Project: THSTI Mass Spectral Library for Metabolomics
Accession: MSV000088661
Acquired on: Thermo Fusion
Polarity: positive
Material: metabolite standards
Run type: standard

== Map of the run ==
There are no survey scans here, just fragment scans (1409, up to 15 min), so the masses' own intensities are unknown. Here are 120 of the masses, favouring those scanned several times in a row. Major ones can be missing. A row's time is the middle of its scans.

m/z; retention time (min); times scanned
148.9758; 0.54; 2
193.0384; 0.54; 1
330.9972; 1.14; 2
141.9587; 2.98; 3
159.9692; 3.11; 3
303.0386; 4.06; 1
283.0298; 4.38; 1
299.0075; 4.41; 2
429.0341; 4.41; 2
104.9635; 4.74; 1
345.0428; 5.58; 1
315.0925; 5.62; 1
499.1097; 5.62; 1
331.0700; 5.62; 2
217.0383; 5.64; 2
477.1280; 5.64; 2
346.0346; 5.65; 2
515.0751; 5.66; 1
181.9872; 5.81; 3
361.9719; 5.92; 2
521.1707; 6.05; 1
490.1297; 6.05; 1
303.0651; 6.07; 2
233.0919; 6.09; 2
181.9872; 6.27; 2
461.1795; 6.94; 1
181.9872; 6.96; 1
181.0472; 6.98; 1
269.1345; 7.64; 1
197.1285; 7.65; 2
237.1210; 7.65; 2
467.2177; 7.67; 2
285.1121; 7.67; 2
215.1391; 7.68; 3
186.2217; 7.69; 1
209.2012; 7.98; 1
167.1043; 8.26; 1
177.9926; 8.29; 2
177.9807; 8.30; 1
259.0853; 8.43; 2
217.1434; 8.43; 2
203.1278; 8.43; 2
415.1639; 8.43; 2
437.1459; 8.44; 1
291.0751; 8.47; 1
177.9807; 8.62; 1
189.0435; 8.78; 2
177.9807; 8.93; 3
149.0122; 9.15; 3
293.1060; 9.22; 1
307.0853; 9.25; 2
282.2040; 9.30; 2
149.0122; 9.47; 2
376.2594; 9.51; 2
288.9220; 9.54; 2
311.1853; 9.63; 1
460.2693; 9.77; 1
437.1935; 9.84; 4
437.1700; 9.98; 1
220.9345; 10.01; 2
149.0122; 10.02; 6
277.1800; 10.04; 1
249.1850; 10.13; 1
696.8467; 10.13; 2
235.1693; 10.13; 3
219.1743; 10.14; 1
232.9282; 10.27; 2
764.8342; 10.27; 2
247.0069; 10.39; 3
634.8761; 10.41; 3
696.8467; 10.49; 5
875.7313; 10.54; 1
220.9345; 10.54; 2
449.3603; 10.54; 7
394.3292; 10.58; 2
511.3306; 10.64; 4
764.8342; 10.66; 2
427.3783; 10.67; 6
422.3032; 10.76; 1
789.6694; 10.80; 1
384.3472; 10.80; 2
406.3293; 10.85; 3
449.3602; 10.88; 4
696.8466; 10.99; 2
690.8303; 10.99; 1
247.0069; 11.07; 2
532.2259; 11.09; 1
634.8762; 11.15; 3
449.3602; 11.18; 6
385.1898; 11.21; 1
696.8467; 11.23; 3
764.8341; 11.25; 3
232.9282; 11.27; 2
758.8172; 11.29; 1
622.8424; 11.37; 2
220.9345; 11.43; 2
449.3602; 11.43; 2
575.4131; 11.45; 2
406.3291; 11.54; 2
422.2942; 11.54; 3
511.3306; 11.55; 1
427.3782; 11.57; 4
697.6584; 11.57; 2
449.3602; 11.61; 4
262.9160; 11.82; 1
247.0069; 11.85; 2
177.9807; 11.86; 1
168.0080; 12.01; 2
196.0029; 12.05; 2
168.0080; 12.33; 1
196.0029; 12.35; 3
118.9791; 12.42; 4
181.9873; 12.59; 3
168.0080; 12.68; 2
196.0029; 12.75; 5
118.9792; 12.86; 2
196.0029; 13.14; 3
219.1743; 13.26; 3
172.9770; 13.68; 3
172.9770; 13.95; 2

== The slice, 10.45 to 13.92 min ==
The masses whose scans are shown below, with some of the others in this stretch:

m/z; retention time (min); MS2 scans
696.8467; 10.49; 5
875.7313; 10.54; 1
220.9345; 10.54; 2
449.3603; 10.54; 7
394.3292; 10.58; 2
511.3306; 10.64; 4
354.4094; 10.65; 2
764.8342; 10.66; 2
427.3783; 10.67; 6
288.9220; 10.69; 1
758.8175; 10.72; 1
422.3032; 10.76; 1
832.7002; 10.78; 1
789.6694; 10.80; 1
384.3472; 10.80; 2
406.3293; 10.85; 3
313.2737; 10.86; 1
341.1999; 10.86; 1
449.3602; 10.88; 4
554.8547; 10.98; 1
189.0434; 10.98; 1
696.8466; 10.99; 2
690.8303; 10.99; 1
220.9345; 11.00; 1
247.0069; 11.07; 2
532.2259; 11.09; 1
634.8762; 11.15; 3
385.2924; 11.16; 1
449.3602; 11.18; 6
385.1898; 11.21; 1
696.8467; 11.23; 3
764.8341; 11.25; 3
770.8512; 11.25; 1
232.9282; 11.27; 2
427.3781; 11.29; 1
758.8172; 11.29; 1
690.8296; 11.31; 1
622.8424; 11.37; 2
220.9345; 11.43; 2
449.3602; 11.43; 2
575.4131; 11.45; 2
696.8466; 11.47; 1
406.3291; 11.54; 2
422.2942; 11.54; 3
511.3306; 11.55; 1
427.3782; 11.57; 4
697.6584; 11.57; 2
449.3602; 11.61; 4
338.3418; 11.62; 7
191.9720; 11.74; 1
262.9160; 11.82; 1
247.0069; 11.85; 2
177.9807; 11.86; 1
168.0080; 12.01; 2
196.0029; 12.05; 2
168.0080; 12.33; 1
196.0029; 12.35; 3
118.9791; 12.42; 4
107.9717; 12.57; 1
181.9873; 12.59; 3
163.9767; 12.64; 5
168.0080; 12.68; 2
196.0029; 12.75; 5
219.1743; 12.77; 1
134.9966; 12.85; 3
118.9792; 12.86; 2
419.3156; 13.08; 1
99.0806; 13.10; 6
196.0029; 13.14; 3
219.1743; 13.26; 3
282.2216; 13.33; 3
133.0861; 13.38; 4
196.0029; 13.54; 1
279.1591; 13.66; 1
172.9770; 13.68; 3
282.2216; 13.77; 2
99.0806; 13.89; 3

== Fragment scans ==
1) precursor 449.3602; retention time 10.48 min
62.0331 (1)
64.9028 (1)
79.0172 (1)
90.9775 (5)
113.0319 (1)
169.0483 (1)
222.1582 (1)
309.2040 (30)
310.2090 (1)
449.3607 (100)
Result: Likely formula C26H50O4 ([M+Na]+, ion C26H50NaO4+). Likely class: Fatty Acyls.
Assigned peaks:
- 449.3607: C26H50NaO4+ precursor
- 309.2040: C16H30NaO4+
Chance of each structure for C26H50O4 [M+Na]+:
- 24% bis(8-methylnonyl) hexanedioate, CC(C)CCCCCCCOC(=O)CCCCC(=O)OCCCCCCCC(C)C
- 13% bis(2-propylheptyl) hexanedioate, CCCCCC(CCC)COC(=O)CCCCC(=O)OCC(CCC)CCCCC
- 5% bis(2-ethyloctyl) hexanedioate, CCCCCCC(CC)COC(=O)CCCCC(=O)OCC(CC)CCCCCC
- 4% bis(5-methyl-2-propan-2-ylhexyl) hexanedioate, CC(C)CCC(COC(=O)CCCCC(=O)OCC(CCC(C)C)C(C)C)C(C)C
- 54% something else

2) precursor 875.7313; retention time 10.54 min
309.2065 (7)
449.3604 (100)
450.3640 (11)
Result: Elutes with scan 1, and together they fit one molecule, C26H50O4, as [M+Na]+ there and [2M+Na]+ here. That would make the ion C52H100NaO8+.
Assigned peaks:
- 449.3604: C26H50NaO4+
- 309.2065: C18H29O4+

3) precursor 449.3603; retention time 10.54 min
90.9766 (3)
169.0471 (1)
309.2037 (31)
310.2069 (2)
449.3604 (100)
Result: Likely formula C26H50O4 ([M+Na]+, ion C26H50NaO4+). Likely class: Fatty Acyls.
Assigned peaks:
- 449.3604: C26H50NaO4+ precursor
- 309.2037: C16H30NaO4+
Chance of each structure for C26H50O4 [M+Na]+:
- 24% bis(8-methylnonyl) hexanedioate, CC(C)CCCCCCCOC(=O)CCCCC(=O)OCCCCCCCC(C)C
- 13% bis(2-propylheptyl) hexanedioate, CCCCCC(CCC)COC(=O)CCCCC(=O)OCC(CCC)CCCCC
- 5% bis(2-ethyloctyl) hexanedioate, CCCCCCC(CC)COC(=O)CCCCC(=O)OCC(CC)CCCCCC
- 4% bis(5-methyl-2-propan-2-ylhexyl) hexanedioate, CC(C)CCC(COC(=O)CCCCC(=O)OCC(CCC(C)C)C(C)C)C(C)C
- 54% something else

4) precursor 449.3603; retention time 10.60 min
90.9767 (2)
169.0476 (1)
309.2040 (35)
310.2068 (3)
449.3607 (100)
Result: Likely formula C26H50O4 ([M+Na]+, ion C26H50NaO4+). Likely class: Fatty Acyls.
Assigned peaks:
- 449.3607: C26H50NaO4+ precursor
- 309.2040: C16H30NaO4+
Chance of each structure for C26H50O4 [M+Na]+:
- 24% bis(8-methylnonyl) hexanedioate, CC(C)CCCCCCCOC(=O)CCCCC(=O)OCCCCCCCC(C)C
- 13% bis(2-propylheptyl) hexanedioate, CCCCCC(CCC)COC(=O)CCCCC(=O)OCC(CCC)CCCCC
- 5% bis(2-ethyloctyl) hexanedioate, CCCCCCC(CC)COC(=O)CCCCC(=O)OCC(CC)CCCCCC
- 4% bis(5-methyl-2-propan-2-ylhexyl) hexanedioate, CC(C)CCC(COC(=O)CCCCC(=O)OCC(CCC(C)C)C(C)C)C(C)C
- 54% something else

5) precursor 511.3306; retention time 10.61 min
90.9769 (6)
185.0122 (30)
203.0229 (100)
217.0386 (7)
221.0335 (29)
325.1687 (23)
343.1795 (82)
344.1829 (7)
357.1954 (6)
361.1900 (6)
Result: Tentative formulas, best first: C25H53O6P2+ 0.35.

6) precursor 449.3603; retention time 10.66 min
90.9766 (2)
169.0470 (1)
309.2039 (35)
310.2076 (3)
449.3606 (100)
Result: Likely formula C26H50O4 ([M+Na]+, ion C26H50NaO4+). Likely class: Fatty Acyls.
Assigned peaks:
- 449.3606: C26H50NaO4+ precursor
- 309.2039: C16H30NaO4+
- 169.0470: C6H10NaO4+
Chance of each structure for C26H50O4 [M+Na]+:
- 24% bis(8-methylnonyl) hexanedioate, CC(C)CCCCCCCOC(=O)CCCCC(=O)OCCCCCCCC(C)C
- 13% bis(2-propylheptyl) hexanedioate, CCCCCC(CCC)COC(=O)CCCCC(=O)OCC(CCC)CCCCC
- 5% bis(2-ethyloctyl) hexanedioate, CCCCCCC(CC)COC(=O)CCCCC(=O)OCC(CC)CCCCCC
- 4% bis(5-methyl-2-propan-2-ylhexyl) hexanedioate, CC(C)CCC(COC(=O)CCCCC(=O)OCC(CCC(C)C)C(C)C)C(C)C
- 54% something else

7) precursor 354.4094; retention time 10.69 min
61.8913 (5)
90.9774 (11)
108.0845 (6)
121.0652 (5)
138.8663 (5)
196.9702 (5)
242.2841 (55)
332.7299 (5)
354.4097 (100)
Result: Ion formula C24H52N+; adduct and structure open. Likely class: Organonitrogen compounds.
Assigned peaks:
- 354.4097: C24H52N+ precursor
- 242.2841: C16H36N+

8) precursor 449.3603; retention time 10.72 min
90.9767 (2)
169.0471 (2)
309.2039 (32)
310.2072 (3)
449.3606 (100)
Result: Likely formula C26H50O4 ([M+Na]+, ion C26H50NaO4+). Likely class: Fatty Acyls.
Assigned peaks:
- 449.3606: C26H50NaO4+ precursor
- 309.2039: C16H30NaO4+
- 169.0471: C6H10NaO4+
Chance of each structure for C26H50O4 [M+Na]+:
- 24% bis(8-methylnonyl) hexanedioate, CC(C)CCCCCCCOC(=O)CCCCC(=O)OCCCCCCCC(C)C
- 13% bis(2-propylheptyl) hexanedioate, CCCCCC(CCC)COC(=O)CCCCC(=O)OCC(CCC)CCCCC
- 5% bis(2-ethyloctyl) hexanedioate, CCCCCCC(CC)COC(=O)CCCCC(=O)OCC(CC)CCCCCC
- 4% bis(5-methyl-2-propan-2-ylhexyl) hexanedioate, CC(C)CCC(COC(=O)CCCCC(=O)OCC(CCC(C)C)C(C)C)C(C)C
- 54% something else

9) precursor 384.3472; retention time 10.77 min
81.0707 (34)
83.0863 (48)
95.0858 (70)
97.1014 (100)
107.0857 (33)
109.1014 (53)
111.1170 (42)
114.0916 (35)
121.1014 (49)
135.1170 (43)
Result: Likely formula C23H45NO3 ([M+H]+, ion C23H46NO3+). Likely class: Fatty Acyls.
Assigned peaks:
- 135.1170: C10H15+
- 121.1014: C9H13+
- 114.0916: C6H12NO+
- 111.1170: C8H15+
- 109.1014: C8H13+
- 107.0857: C8H11+
- 97.1014: C7H13+
- 95.0858: C7H11+
- 83.0863: C6H11+
- 81.0707: C6H9+
Chance of each structure for C23H45NO3 [M+H]+:
- 13% 23-amino-23-oxotricosanoic acid, NC(=O)CCCCCCCCCCCCCCCCCCCCCC(=O)O
- 87% something else

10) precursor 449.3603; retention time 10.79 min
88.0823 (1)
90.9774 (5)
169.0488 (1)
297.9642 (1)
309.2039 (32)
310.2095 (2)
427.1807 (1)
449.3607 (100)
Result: Likely formula C26H50O4 ([M+Na]+, ion C26H50NaO4+). Likely class: Fatty Acyls.
Assigned peaks:
- 449.3607: C26H50NaO4+ precursor
- 309.2039: C16H30NaO4+
Chance of each structure for C26H50O4 [M+Na]+:
- 24% bis(8-methylnonyl) hexanedioate, CC(C)CCCCCCCOC(=O)CCCCC(=O)OCCCCCCCC(C)C
- 13% bis(2-propylheptyl) hexanedioate, CCCCCC(CCC)COC(=O)CCCCC(=O)OCC(CCC)CCCCC
- 5% bis(2-ethyloctyl) hexanedioate, CCCCCCC(CC)COC(=O)CCCCC(=O)OCC(CC)CCCCCC
- 4% bis(5-methyl-2-propan-2-ylhexyl) hexanedioate, CC(C)CCC(COC(=O)CCCCC(=O)OCC(CCC(C)C)C(C)C)C(C)C
- 54% something else

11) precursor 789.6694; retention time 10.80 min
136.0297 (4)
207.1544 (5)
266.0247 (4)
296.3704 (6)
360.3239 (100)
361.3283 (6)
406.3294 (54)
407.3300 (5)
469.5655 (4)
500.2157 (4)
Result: Elutes with scan 9, and together they fit one molecule, C23H45NO3, as [M+H]+ there and [2M+Na]+ here. The ion is then C46H90N2NaO6+.
Assigned peaks:
- 406.3294: C23H45NNaO3+
- 360.3239: C22H43NNaO+

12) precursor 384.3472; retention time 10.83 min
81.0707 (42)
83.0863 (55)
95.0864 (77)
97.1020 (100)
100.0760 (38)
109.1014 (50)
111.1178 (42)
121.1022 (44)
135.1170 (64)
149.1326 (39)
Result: Likely formula C23H45NO3 ([M+H]+, ion C23H46NO3+). Likely class: Fatty Acyls.
Assigned peaks:
- 149.1326: C11H17+
- 135.1170: C10H15+
- 121.1022: C9H13+
- 111.1178: C8H15+
- 109.1014: C8H13+
- 100.0760: C5H10NO+
- 97.1020: C7H13+
- 95.0864: C7H11+
- 83.0863: C6H11+
- 81.0707: C6H9+
Chance of each structure for C23H45NO3 [M+H]+:
- 13% 23-amino-23-oxotricosanoic acid, NC(=O)CCCCCCCCCCCCCCCCCCCCCC(=O)O
- 87% something else

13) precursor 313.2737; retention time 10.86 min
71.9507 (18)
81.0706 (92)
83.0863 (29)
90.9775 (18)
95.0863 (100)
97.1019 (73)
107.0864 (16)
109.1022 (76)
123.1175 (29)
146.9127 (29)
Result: Ion formula C19H37O3+; adduct and structure open. Likely class: Fatty Acyls.
Assigned peaks:
- 123.1175: C9H15+
- 107.0864: C8H11+
- 97.1019: C7H13+
- 95.0863: C7H11+
- 83.0863: C6H11+
- 81.0706: C6H9+

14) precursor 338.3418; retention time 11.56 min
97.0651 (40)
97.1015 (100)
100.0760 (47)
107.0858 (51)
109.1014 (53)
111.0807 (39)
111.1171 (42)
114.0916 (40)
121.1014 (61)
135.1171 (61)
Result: Level 3: C22H43NO | [M+H]+ | FA 22:1 amide or isomer. The chain is known only by its carbons and double bonds. (fatty acid amide).
Assigned peaks:
- 135.1171: C10H15+
- 121.1014: C9H13+
- 114.0916: C6H12NO+
- 111.0807: C7H11O+
- 109.1014: C8H13+
- 107.0858: C8H11+
- 100.0760: C5H10NO+
- 97.1015: C7H13+

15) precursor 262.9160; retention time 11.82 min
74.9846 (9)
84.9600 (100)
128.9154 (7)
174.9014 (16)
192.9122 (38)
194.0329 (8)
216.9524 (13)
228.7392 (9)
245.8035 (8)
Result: Reads as inorganic or metal-containing ion.

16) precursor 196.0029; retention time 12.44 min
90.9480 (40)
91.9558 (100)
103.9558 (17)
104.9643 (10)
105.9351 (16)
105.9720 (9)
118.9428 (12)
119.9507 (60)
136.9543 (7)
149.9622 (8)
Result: Reads as inorganic or metal-containing ion.

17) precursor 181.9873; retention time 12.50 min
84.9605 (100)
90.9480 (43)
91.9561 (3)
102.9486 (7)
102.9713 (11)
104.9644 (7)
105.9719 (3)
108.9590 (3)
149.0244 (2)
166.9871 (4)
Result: Reads as inorganic or metal-containing ion. A better scan would help confirm this.

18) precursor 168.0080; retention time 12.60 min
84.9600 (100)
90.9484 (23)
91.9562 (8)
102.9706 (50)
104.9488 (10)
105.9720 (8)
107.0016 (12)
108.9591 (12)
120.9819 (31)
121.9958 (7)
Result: Reads as inorganic or metal-containing ion.

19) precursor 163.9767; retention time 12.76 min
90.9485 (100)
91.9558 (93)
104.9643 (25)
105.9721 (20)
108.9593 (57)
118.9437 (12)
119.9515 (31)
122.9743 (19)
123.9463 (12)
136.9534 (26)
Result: Reads as inorganic or metal-containing ion.

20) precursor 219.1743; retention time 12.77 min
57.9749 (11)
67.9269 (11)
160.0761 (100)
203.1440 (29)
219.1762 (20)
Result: Ion formula C15H23O+; adduct and structure open. A better scan would help confirm this. Much of the strong signal is not assigned to this ion.

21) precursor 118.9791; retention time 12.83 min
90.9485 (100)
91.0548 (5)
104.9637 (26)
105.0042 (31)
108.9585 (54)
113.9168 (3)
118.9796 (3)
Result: Reads as inorganic or metal-containing ion.

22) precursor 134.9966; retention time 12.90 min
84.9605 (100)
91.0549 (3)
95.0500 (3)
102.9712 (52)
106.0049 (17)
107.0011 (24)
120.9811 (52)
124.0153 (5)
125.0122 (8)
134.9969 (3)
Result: Reads as inorganic or metal-containing ion.

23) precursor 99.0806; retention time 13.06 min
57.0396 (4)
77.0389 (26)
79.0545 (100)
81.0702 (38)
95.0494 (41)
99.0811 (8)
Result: Likely formula C6H10O ([M+H]+, ion C6H11O+).

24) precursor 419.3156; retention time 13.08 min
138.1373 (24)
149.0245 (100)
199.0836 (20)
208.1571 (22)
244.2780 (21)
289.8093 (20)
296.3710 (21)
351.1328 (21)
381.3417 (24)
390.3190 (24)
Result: Ion formula probably C26H43O4+. A better scan would help confirm this. Much of the strong signal is not assigned to this ion.

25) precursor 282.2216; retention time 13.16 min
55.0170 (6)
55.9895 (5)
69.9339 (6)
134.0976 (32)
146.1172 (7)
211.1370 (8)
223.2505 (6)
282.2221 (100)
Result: Ion formula C20H28N+; adduct and structure open. A better scan would help confirm this.

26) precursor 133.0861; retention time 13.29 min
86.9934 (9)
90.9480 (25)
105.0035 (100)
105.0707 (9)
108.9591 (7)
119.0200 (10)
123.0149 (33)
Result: Ion formula probably C6H13O3+. Much of the strong signal is not assigned to this ion.

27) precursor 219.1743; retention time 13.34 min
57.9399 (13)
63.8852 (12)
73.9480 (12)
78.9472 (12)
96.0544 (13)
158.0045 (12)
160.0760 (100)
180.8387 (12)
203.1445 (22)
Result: Ion formula probably C15H23O+. Much of the strong signal is not assigned to this ion.

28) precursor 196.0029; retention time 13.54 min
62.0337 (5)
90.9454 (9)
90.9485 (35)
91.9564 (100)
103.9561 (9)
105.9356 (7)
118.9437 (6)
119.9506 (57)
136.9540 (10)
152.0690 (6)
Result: Reads as inorganic or metal-containing ion.

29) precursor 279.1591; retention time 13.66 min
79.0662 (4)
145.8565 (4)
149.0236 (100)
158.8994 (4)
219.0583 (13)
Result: Likely formula C16H22O4 ([M+H]+, ion C16H23O4+). Likely class: Benzene and substituted derivatives.
Assigned peaks:
- 149.0236: C8H5O3+

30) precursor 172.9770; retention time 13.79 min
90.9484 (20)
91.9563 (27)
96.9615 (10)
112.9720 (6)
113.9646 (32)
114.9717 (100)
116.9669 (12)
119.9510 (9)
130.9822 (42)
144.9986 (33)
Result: Reads as inorganic or metal-containing ion.

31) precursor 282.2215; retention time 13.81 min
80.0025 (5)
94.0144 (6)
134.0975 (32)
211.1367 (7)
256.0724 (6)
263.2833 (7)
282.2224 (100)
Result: Likely formula C20H27N ([M+H]+, ion C20H28N+). A better scan would help confirm this.
Assigned peaks:
- 282.2224: C20H28N+ precursor
- 134.0975: C9H12N+

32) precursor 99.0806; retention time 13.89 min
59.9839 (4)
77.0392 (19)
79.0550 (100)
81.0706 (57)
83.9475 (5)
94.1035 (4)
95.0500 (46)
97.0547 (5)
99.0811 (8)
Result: Likely formula C6H10O ([M+H]+, ion C6H11O+).

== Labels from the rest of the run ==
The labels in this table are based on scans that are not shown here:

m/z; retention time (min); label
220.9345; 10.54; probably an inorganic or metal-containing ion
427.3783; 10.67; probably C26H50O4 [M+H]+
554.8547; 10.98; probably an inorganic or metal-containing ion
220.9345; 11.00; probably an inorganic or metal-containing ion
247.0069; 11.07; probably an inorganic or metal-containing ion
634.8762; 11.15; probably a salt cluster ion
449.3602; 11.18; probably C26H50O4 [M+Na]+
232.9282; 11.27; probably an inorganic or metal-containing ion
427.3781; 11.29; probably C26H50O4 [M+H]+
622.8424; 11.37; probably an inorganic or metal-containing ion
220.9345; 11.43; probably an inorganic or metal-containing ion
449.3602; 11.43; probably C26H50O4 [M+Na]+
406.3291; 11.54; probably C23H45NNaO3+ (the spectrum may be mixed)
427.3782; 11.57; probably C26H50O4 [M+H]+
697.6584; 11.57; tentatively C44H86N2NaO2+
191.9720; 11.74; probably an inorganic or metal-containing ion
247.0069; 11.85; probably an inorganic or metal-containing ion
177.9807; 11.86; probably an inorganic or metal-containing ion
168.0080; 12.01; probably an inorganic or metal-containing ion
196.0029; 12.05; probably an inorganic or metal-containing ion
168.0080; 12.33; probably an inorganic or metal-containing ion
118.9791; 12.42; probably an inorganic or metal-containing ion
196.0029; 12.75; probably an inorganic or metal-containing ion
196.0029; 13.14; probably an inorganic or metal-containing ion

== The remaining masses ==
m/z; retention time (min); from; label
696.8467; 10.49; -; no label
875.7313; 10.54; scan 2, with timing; probably [2M+Na]+ of the molecule that gives 449.3603 (C26H50O4)
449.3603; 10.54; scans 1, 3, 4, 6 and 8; probably C26H50O4 [M+Na]+
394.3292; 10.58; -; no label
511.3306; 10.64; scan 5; no label
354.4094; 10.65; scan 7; C24H52N+
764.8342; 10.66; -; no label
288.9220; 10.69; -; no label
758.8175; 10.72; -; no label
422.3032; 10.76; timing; probably [M+K]+ of the molecule that gives 384.3472 (C23H45NO3)
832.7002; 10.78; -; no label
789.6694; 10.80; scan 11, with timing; probably [2M+Na]+ of the molecule that gives 384.3472 (C23H45NO3)
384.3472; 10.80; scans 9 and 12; probably C23H45NO3 [M+H]+
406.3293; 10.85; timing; probably [M+Na]+ of the molecule that gives 384.3472 (C23H45NO3)
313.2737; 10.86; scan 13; C19H37O3+
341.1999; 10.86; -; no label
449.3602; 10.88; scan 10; probably C26H50O4 [M+Na]+
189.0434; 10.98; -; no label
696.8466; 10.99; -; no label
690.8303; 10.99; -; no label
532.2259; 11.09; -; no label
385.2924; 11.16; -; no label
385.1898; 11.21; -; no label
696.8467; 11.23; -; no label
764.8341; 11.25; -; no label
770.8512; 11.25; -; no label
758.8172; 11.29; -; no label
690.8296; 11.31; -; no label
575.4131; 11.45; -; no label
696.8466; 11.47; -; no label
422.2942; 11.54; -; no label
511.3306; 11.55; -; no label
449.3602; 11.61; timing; probably [M+Na]+ of the molecule that gives 427.3782 (C26H50O4)
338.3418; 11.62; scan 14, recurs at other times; tentatively FA 22:1 amide or an isomer, C22H43NO [M+H]+, usually a lab contaminant (perhaps background, or a peak's tail)
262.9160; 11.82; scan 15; probably an inorganic or metal-containing ion
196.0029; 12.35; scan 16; probably an inorganic or metal-containing ion
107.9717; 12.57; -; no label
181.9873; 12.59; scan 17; probably an inorganic or metal-containing ion
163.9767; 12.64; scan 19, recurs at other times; probably an inorganic or metal-containing ion (perhaps background, or a peak's tail)
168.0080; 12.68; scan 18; probably an inorganic or metal-containing ion
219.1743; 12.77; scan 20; probably C15H23O+ (the spectrum may be mixed)
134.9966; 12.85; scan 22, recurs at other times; probably an inorganic or metal-containing ion (perhaps background, or a peak's tail)
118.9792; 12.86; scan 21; probably an inorganic or metal-containing ion
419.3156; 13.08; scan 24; tentatively C26H43O4+ (the spectrum may be mixed)
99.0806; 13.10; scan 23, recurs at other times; probably C6H10O [M+H]+ (perhaps background, or a peak's tail)
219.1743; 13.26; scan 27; tentatively C15H23O+ (the spectrum may be mixed)
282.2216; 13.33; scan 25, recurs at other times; probably C20H28N+ (perhaps background, or a peak's tail)
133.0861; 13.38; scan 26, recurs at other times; tentatively C6H13O3+ (the spectrum may be mixed) (perhaps background, or a peak's tail)
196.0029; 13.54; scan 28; probably an inorganic or metal-containing ion
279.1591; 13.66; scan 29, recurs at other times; probably C16H22O4 [M+H]+ (perhaps background, or a peak's tail)
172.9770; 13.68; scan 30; probably an inorganic or metal-containing ion
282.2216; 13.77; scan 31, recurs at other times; probably C20H27N [M+H]+ (perhaps background, or a peak's tail)
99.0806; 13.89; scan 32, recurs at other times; probably C6H10O [M+H]+ (perhaps background, or a peak's tail)

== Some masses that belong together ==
- At 10.54 min, 2 masses probably come from one molecule, C26H50O4: 449.3603 [M+Na]+ and 875.7313 [2M+Na]+.
- At 10.80 min, 4 masses probably come from one molecule, C23H45NO3: 384.3472 [M+H]+, 406.3293 [M+Na]+, 422.3032 [M+K]+ and 789.6694 [2M+Na]+.
- At 11.57 min, 2 masses probably come from one molecule, C26H50O4: 427.3782 [M+H]+ and 449.3602 [M+Na]+.